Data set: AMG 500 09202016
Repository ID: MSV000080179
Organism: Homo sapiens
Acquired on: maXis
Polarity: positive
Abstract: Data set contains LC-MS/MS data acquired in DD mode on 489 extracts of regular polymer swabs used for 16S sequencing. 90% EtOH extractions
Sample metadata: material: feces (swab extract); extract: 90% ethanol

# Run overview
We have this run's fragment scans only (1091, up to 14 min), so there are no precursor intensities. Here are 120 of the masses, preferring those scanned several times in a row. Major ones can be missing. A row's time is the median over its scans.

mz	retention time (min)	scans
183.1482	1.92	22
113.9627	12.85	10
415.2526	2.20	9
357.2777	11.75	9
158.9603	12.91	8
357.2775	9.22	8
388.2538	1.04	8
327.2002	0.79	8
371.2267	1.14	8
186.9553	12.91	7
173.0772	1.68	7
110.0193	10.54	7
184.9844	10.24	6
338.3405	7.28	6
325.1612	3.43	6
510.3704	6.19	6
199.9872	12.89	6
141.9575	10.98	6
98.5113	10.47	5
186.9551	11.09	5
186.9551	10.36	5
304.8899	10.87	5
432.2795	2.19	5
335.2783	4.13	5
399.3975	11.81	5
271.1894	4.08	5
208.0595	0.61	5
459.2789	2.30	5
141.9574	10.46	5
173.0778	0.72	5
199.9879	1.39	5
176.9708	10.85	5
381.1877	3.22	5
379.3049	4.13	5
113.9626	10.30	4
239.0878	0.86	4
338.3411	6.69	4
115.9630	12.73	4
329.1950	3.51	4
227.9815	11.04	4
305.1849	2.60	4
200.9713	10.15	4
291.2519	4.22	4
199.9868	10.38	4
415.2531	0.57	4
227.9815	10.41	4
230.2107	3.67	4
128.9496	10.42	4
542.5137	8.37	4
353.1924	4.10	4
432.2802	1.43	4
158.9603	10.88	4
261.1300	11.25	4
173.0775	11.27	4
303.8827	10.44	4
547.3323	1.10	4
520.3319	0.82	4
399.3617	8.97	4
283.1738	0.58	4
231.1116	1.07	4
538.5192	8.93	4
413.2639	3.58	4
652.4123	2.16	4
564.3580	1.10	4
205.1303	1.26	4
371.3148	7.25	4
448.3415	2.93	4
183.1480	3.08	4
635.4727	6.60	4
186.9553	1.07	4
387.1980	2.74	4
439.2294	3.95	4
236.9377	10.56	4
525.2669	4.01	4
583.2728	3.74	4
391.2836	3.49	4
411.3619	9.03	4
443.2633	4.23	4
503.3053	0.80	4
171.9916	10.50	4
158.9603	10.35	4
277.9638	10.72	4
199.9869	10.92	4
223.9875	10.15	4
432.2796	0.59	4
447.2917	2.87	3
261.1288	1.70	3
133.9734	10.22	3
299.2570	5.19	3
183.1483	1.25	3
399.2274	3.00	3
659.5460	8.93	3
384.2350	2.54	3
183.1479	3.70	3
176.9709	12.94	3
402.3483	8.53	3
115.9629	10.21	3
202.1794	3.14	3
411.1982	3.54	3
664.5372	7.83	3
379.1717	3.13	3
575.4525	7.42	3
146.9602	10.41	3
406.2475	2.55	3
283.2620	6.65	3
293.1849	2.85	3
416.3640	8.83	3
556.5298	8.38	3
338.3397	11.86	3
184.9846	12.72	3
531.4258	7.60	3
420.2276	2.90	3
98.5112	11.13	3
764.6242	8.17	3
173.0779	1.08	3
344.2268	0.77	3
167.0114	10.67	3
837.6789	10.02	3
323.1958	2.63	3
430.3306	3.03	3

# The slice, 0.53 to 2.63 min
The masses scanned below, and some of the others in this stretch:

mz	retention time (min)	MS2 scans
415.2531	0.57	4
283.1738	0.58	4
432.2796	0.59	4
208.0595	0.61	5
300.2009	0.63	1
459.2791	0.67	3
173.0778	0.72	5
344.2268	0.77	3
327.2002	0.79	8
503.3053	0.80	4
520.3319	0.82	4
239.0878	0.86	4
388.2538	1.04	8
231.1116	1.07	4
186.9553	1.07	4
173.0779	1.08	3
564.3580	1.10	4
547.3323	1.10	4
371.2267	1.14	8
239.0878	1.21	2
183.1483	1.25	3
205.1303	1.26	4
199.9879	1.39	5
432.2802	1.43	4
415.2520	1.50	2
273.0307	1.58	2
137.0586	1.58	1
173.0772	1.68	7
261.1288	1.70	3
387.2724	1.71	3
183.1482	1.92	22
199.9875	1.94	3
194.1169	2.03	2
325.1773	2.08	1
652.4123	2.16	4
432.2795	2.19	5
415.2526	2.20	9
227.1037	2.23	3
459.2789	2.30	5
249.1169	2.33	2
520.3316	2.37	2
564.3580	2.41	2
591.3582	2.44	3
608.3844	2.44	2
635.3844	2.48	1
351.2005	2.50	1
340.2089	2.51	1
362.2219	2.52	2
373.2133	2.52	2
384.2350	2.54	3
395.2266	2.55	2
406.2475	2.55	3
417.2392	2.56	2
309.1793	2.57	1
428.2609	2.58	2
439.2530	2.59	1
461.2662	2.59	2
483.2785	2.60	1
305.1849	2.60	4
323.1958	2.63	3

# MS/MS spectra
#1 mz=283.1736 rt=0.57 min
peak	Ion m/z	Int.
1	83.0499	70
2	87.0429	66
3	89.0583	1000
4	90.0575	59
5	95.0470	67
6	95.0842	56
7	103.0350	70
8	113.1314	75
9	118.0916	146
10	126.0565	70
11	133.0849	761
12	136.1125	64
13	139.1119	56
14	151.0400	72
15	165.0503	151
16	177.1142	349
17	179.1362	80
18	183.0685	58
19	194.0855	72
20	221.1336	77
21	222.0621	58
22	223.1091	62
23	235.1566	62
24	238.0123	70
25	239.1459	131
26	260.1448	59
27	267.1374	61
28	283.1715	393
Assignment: Tentatively Hexaethylene glycol, OCCOCCOCCOCCOCCOCCO (C12H26O7, [M+H]+). (p = 0.58). Class: Organooxygen compounds.
Ranked candidates for C12H26O7 [M+H]+: 58% Hexaethylene glycol, OCCOCCOCCOCCOCCOCCO | 42% something else
Fragment ions: 87.0429 C4H7O2+ | 89.0583 C4H9O2+ | 95.0842 C7H11+ | 113.1314 C8H17+ | 133.0849 C6H13O3+ | 239.1459 C10H23O6+ | 283.1715 precursor

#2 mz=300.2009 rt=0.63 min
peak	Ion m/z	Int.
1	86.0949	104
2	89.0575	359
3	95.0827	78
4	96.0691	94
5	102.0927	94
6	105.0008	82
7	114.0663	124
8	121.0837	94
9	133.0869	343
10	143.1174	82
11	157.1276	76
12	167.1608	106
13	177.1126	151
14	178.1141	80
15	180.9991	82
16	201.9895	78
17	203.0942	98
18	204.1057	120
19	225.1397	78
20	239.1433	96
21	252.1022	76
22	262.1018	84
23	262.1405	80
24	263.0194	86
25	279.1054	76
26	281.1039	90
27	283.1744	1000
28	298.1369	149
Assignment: Comes out with scan 1, and the two masses fit one molecule, C12H26O7, as [M+H]+ there and [M+NH4]+ here. That would make the ion C12H30NO7+.
Fragment ions: 283.1744 C12H27O7+

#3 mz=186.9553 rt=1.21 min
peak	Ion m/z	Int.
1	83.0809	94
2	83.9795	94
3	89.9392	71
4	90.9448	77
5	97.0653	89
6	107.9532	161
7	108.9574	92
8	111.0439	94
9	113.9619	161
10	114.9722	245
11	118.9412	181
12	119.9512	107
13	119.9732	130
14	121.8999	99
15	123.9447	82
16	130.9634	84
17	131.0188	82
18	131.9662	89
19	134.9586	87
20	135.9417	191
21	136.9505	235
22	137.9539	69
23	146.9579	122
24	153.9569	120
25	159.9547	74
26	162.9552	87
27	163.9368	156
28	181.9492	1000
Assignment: Likely inorganic or metal-containing ion. This scan alone may not settle the call. (p = 0.78)

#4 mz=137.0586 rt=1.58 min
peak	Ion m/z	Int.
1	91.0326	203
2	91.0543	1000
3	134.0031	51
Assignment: Tentative composition C8H9O2+. This scan alone may not settle the call. (p = 0.79).
Ranked candidates for C8H8O2 [M+H]+: 25% Phenylacetic acid, O=C(O)Cc1ccccc1 | 3% 2-Hydroxyacetophenone, O=C(CO)c1ccccc1 | 72% something else
Fragment ions: 91.0543 C7H7+

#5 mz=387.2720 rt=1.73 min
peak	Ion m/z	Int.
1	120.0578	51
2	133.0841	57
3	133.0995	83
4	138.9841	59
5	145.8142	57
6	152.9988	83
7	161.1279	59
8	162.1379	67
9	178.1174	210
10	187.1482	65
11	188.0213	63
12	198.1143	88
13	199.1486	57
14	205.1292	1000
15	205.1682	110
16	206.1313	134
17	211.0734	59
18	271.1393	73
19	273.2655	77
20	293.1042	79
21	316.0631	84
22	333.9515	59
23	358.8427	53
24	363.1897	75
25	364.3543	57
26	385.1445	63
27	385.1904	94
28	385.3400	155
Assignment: Tentative composition C20H36N4NaO2+. This scan alone may not settle the call. (p = 0.89).
Fragment ions: 133.0995 C10H13+ | 205.1292 C10H18N2NaO+ | 205.1682 C13H21N2+ | 211.0734 C14H11O2+ | 271.1393 C14H20N2NaO2+

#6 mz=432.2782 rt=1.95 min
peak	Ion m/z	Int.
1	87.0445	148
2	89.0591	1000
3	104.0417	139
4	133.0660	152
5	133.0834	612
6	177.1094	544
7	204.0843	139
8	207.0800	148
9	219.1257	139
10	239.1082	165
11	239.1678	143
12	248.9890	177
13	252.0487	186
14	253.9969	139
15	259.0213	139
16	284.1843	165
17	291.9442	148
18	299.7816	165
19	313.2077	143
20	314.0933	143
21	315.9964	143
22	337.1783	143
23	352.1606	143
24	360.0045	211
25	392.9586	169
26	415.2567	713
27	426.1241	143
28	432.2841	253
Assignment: Tentative composition C18H42NO10+. This spectrum alone may not be enough to confirm it. Some main peaks are unassigned, so the spectrum may be mixed.

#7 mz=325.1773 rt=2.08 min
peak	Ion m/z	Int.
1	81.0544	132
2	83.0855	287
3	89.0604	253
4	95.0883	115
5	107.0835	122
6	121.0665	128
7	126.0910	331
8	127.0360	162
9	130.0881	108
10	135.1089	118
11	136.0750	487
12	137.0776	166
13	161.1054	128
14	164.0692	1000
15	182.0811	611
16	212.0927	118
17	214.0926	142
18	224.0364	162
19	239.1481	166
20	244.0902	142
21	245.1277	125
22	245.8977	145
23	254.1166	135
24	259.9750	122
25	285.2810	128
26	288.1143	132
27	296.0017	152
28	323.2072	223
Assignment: Tentative composition C16H25N2O5+. This scan alone may not settle the call.

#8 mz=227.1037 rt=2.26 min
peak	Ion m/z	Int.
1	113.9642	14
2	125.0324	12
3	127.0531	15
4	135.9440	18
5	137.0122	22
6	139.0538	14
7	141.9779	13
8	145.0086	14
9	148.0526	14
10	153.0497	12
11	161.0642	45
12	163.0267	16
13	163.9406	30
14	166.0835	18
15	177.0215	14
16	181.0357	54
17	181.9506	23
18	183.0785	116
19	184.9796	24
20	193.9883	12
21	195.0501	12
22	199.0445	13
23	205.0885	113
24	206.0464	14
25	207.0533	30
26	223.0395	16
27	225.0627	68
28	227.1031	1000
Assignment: Low-mass fragments fit 127.0531 C10H7+.

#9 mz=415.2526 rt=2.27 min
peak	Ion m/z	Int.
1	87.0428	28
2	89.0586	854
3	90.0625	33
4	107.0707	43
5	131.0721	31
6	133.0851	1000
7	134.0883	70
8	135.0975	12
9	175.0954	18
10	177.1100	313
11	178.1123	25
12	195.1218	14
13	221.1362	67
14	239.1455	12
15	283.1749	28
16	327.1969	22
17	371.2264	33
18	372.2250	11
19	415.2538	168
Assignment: C18H38O10, seen as [M+H]+. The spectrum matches Nonaethylene glycol, OCCOCCOCCOCCOCCOCCOCCOCCOCCO (MSI level 2). Class: Organic oxygen compounds / Organooxygen compounds.
Fragment ions: 87.0428 C4H7O2+ | 89.0586 C4H9O2+ | 133.0851 C6H13O3+ | 175.0954 C8H15O4+ | 177.1100 C8H17O4+ | 195.1218 C8H19O5+ | 221.1362 C10H21O5+ | 239.1455 C10H23O6+ | 327.1969 C14H31O8+ | 371.2264 C16H35O9+ | 415.2538 precursor

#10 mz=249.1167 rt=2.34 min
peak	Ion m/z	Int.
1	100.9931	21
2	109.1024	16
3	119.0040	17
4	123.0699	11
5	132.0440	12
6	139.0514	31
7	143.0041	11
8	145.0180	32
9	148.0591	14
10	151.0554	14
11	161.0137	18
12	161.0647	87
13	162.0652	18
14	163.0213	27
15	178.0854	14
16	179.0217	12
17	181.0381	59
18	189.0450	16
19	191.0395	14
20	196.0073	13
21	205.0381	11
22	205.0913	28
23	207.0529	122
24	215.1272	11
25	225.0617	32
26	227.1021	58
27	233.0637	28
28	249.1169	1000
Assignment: No annotation.

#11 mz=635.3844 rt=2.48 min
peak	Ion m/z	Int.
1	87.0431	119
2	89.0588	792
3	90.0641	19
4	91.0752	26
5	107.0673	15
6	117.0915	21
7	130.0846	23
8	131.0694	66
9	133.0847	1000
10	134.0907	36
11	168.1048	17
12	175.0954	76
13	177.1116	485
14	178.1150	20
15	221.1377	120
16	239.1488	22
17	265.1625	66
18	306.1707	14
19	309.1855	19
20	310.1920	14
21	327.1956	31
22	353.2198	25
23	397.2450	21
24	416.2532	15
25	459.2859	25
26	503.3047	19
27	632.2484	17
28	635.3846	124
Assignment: Likely HO-PEG14-OH, OCCOCCOCCOCCOCCOCCOCCOCCOCCOCCOCCOCCOCCOCCO (C28H58O15, [M+H]+). (p = 0.80). Class: Organooxygen compounds.
Ranked candidates for C28H58O15 [M+H]+: 80% HO-PEG14-OH, OCCOCCOCCOCCOCCOCCOCCOCCOCCOCCOCCOCCOCCOCCO | 20% something else
Fragment ions: 87.0431 C4H7O2+ | 89.0588 C4H9O2+ | 131.0694 C6H11O3+ | 133.0847 C6H13O3+ | 175.0954 C8H15O4+ | 177.1116 C8H17O4+ | 221.1377 C10H21O5+ | 265.1625 C12H25O6+ | 635.3846 precursor

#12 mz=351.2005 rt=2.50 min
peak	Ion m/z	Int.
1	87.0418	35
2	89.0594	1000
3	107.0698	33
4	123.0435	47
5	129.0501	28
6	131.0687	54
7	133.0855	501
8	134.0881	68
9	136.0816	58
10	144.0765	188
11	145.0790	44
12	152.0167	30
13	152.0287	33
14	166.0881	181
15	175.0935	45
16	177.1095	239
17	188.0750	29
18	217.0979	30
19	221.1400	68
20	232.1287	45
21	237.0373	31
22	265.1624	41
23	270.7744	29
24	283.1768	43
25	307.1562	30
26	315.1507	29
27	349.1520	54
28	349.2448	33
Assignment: Tentative composition C16H31O8+. This scan alone may not settle the call. (p = 0.67).
Ranked candidates for C16H30O8 [M+H]+: 6% OCCOCCOCCOCC#CCOCCOCCOCCO | 4% C#COCCOCCOCCOCCOCCOCCOCCO | 90% something else
Fragment ions: 89.0594 C4H9O2+ | 123.0435 C7H7O2+ | 131.0687 C6H11O3+ | 133.0855 C6H13O3+ | 265.1624 C12H25O6+

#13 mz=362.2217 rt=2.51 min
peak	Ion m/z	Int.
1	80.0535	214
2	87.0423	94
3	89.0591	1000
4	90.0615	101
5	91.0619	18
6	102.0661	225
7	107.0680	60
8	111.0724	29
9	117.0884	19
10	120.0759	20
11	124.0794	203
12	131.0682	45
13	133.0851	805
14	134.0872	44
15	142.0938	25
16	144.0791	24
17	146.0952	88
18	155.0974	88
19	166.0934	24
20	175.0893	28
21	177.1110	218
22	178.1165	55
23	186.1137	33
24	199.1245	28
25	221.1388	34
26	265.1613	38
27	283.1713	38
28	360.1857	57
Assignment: Low-mass fragments fit 146.0952 C10H12N+, 89.0591 C4H9O2+, 87.0423 C4H7O2+. Commonly read as 89.0591 (polyethylene glycol unit), though other structures fit.

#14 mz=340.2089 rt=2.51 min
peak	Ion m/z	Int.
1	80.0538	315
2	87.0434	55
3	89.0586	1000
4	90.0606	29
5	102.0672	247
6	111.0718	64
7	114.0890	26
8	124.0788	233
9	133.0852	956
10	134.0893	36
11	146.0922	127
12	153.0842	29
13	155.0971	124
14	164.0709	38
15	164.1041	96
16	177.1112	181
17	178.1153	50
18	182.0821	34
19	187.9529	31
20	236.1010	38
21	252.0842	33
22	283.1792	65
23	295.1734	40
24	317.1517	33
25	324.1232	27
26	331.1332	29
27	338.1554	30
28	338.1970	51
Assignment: Low-mass fragments fit 133.0852 C6H13O3+, 89.0586 C4H9O2+, 87.0434 C4H7O2+. Commonly read as 133.0852 (polyethylene glycol unit), 89.0586 (polyethylene glycol unit), though other structures fit.

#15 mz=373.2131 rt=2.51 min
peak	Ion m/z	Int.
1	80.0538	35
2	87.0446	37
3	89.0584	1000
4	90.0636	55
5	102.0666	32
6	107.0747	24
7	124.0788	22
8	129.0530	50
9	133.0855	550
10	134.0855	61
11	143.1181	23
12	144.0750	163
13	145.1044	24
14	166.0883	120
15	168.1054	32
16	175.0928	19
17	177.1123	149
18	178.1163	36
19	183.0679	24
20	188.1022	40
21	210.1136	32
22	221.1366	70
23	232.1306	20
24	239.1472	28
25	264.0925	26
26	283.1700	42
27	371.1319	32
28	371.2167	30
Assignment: Probably not a sample metabolite as such: magnesium adduct ion, MgC11H33N4O8+. (p = 0.58)

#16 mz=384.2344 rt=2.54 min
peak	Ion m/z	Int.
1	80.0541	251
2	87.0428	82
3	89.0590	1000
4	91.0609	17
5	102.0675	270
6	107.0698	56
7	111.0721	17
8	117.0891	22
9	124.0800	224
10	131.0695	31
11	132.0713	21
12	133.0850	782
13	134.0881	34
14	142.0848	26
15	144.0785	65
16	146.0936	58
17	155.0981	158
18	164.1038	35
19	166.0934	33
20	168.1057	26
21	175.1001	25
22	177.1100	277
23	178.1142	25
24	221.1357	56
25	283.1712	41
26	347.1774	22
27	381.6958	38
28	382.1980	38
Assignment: Low-mass fragments fit 107.0698 C4H11O3+, 89.0590 C4H9O2+, 87.0428 C4H7O2+. Commonly read as 89.0590 (polyethylene glycol unit), though other structures fit.

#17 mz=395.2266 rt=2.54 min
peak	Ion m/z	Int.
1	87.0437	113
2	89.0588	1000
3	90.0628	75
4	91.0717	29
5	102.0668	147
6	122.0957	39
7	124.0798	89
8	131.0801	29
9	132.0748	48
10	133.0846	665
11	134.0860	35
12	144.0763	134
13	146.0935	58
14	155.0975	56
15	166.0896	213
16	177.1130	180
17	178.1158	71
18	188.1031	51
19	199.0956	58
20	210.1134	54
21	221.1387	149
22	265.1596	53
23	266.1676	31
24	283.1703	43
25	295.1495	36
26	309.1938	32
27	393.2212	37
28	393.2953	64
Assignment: Probably not a sample metabolite as such: magnesium adduct ion, MgC18H33N3O5+. (p = 0.52)

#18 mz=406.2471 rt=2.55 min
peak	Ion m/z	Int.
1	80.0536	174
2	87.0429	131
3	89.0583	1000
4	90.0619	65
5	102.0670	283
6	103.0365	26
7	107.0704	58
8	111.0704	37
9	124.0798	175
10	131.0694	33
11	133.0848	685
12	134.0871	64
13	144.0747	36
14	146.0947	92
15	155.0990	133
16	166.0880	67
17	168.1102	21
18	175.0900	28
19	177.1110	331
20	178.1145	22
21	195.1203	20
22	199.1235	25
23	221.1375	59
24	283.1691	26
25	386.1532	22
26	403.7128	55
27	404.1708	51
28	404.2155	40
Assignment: Low-mass fragments fit 146.0947 C10H12N+, 107.0704 C4H11O3+, 89.0583 C4H9O2+, 87.0429 C4H7O2+. Commonly read as 89.0583 (polyethylene glycol unit), though other structures fit.

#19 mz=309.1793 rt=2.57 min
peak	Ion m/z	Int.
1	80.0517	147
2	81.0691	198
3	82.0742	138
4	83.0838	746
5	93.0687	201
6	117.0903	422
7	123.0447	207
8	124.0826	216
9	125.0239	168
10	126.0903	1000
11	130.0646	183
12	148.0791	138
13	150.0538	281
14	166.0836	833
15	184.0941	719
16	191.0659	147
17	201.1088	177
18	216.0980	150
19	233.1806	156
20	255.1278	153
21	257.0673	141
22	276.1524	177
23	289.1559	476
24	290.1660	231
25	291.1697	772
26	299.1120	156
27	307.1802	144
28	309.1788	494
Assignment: Tentative composition C16H25N2O4+. This scan alone may not settle the call.

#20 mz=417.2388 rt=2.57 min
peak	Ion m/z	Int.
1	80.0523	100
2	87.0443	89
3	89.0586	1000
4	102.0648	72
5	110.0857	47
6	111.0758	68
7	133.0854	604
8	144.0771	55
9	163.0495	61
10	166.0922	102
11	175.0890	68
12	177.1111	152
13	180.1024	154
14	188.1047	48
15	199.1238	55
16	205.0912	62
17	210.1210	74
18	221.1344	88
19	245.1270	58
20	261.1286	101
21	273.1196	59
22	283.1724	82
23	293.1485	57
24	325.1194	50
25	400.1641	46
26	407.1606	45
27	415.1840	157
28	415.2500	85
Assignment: Low-mass fragments fit 133.0854 C6H13O3+, 102.0648 C3H8N3O+, 89.0586 C4H9O2+, 87.0443 C4H7O2+. Commonly read as 133.0854 (polyethylene glycol unit), 89.0586 (polyethylene glycol unit), though other structures fit.

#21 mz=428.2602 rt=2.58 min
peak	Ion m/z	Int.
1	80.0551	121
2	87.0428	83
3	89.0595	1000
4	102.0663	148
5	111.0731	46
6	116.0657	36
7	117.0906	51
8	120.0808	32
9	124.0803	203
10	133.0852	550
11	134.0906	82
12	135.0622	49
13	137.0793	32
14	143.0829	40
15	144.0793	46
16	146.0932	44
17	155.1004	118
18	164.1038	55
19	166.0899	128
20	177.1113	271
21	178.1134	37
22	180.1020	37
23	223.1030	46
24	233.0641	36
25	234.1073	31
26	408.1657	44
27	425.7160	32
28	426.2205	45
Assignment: Low-mass fragments fit 117.0906 C6H13O2+, 89.0595 C4H9O2+, 87.0428 C4H7O2+. Commonly read as 89.0595 (polyethylene glycol unit), though other structures fit.

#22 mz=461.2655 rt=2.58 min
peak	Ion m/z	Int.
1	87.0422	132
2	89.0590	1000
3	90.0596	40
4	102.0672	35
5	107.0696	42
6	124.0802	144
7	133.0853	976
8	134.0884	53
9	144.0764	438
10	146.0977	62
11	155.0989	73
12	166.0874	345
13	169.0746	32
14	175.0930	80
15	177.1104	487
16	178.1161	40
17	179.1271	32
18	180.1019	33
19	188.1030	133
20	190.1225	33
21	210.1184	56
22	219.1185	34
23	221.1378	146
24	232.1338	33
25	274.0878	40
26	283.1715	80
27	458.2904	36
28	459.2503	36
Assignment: Low-mass fragments fit 133.0853 C6H13O3+, 89.0590 C4H9O2+. Commonly read as 133.0853 (polyethylene glycol unit), 89.0590 (polyethylene glycol unit), though other structures fit.

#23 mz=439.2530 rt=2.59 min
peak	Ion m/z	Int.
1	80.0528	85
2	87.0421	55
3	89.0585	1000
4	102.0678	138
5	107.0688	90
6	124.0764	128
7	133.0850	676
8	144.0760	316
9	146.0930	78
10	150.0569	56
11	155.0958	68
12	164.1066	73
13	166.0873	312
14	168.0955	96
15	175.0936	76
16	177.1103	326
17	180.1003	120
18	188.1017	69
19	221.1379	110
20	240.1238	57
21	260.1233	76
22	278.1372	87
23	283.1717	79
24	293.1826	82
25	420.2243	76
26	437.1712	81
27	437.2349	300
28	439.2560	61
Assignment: Low-mass fragments fit 164.1066 C10H14NO+, 107.0688 C4H11O3+, 89.0585 C4H9O2+. Commonly read as 89.0585 (polyethylene glycol unit), though other structures fit.

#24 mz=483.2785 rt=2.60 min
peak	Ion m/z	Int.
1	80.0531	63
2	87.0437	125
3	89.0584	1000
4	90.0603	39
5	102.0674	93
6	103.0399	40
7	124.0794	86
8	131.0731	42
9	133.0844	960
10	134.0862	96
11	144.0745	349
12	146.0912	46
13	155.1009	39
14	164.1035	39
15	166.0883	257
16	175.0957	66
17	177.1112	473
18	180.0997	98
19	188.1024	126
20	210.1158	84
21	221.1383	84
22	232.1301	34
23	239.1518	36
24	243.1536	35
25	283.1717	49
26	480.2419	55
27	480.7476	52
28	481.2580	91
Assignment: Low-mass fragments fit 89.0584 C4H9O2+, 87.0437 C4H7O2+. Commonly read as 89.0584 (polyethylene glycol unit), though other structures fit.

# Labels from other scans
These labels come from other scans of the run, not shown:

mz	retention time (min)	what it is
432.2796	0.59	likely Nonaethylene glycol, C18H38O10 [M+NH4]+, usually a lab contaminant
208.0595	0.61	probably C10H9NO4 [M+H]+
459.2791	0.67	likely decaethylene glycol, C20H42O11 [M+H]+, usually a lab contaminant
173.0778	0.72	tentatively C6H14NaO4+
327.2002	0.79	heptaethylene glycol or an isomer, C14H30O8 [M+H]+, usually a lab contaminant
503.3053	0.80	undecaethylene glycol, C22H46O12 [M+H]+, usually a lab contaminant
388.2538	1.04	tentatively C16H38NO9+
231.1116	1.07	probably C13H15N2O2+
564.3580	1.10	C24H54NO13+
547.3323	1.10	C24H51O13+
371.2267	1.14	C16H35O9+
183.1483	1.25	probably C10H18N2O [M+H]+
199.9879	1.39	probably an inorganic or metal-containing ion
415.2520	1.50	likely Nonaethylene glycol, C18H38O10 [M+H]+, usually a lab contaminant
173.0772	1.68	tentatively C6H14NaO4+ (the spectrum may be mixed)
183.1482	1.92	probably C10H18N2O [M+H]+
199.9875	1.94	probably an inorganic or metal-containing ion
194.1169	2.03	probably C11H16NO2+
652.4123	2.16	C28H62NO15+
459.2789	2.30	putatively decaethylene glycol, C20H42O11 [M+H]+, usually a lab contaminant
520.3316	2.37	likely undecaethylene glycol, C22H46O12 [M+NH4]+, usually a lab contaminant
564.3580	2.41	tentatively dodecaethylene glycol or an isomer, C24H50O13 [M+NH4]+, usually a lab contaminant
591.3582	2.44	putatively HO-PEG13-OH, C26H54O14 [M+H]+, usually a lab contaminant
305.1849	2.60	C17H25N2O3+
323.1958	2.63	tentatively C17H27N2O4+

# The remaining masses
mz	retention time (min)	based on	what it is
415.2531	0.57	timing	probably [M+H]+ of the molecule that gives 432.2796 (likely Nonaethylene glycol), usually a lab contaminant
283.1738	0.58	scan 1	tentatively Hexaethylene glycol, C12H26O7 [M+H]+, usually a lab contaminant
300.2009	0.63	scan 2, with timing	probably [M+NH4]+ of the molecule that gives 283.1738 (tentatively Hexaethylene glycol), usually a lab contaminant
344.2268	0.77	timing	probably [M+NH4]+ of the molecule that gives 327.2002 (heptaethylene glycol or an isomer), usually a lab contaminant
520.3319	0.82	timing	probably [M+NH4]+ of the molecule that gives 503.3053 (undecaethylene glycol), usually a lab contaminant
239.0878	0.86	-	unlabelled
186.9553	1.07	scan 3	probably an inorganic or metal-containing ion
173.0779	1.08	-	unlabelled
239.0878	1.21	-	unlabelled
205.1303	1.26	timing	probably [M+Na]+ of the molecule that gives 183.1483 (C10H18N2O)
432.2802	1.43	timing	probably [M+NH4]+ of the molecule that gives 415.2520 (likely Nonaethylene glycol), usually a lab contaminant
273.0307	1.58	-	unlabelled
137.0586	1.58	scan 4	tentatively C8H9O2+
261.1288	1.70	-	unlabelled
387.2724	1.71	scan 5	tentatively C20H36N4NaO2+
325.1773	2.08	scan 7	tentatively C16H25N2O5+
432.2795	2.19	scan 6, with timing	probably [M+NH4]+ of the molecule that gives 415.2526 (putatively Nonaethylene glycol), usually a lab contaminant
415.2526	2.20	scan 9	putatively Nonaethylene glycol, C18H38O10 [M+H]+, usually a lab contaminant
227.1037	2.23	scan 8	unlabelled
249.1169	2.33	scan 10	unlabelled
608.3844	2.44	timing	probably [M+NH4]+ of the molecule that gives 591.3582 (putatively HO-PEG13-OH), usually a lab contaminant
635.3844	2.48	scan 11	likely HO-PEG14-OH, C28H58O15 [M+H]+, usually a lab contaminant
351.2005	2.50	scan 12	tentatively C16H31O8+, in a PEG-type series, so probably a contaminant
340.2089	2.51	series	probably a PEG-type polymer or detergent, one of a series 44.026 Da apart in neutral mass
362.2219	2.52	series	probably a PEG-type polymer or detergent, one of a series 44.026 Da apart in neutral mass
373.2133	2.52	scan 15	probably a magnesium adduct ion, in a PEG-type series, so probably a contaminant
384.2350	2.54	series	probably a PEG-type polymer or detergent, one of a series 44.026 Da apart in neutral mass
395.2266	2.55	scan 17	probably a magnesium adduct ion, in a PEG-type series, so probably a contaminant
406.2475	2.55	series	probably a PEG-type polymer or detergent, one of a series 44.026 Da apart in neutral mass
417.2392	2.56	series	probably a PEG-type polymer or detergent, one of a series 44.026 Da apart in neutral mass
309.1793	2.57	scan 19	tentatively C16H25N2O4+
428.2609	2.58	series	probably a PEG-type polymer or detergent, one of a series 44.026 Da apart in neutral mass
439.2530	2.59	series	probably a PEG-type polymer or detergent, one of a series 44.026 Da apart in neutral mass
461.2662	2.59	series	probably a PEG-type polymer or detergent, one of a series 44.026 Da apart in neutral mass
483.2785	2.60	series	probably a PEG-type polymer or detergent, one of a series 44.026 Da apart in neutral mass

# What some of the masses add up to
- At 0.58 min, 2 masses probably come from one molecule, tentatively Hexaethylene glycol (C12H26O7), usually a lab contaminant: 283.1738 [M+H]+ and 300.2009 [M+NH4]+.
- At 0.59 min, 2 masses probably come from one molecule, likely Nonaethylene glycol (C18H38O10), usually a lab contaminant: 432.2796 [M+NH4]+ and 415.2531 [M+H]+.
- At 0.79 min, 2 masses probably come from one molecule, heptaethylene glycol or an isomer (C14H30O8), usually a lab contaminant: 327.2002 [M+H]+ and 344.2268 [M+NH4]+.
- At 0.80 min, 2 masses probably come from one molecule, undecaethylene glycol (C22H46O12), usually a lab contaminant: 503.3053 [M+H]+ and 520.3319 [M+NH4]+.
- At 1.25 min, 2 masses probably come from one molecule, C10H18N2O: 183.1483 [M+H]+ and 205.1303 [M+Na]+.
- At 1.50 min, 2 masses probably come from one molecule, likely Nonaethylene glycol (C18H38O10), usually a lab contaminant: 415.2520 [M+H]+ and 432.2802 [M+NH4]+.
- At 2.20 min, 2 masses probably come from one molecule, putatively Nonaethylene glycol (C18H38O10), usually a lab contaminant: 415.2526 [M+H]+ and 432.2795 [M+NH4]+.
- At 2.44 min, 2 masses probably come from one molecule, putatively HO-PEG13-OH (C26H54O14), usually a lab contaminant: 591.3582 [M+H]+ and 608.3844 [M+NH4]+.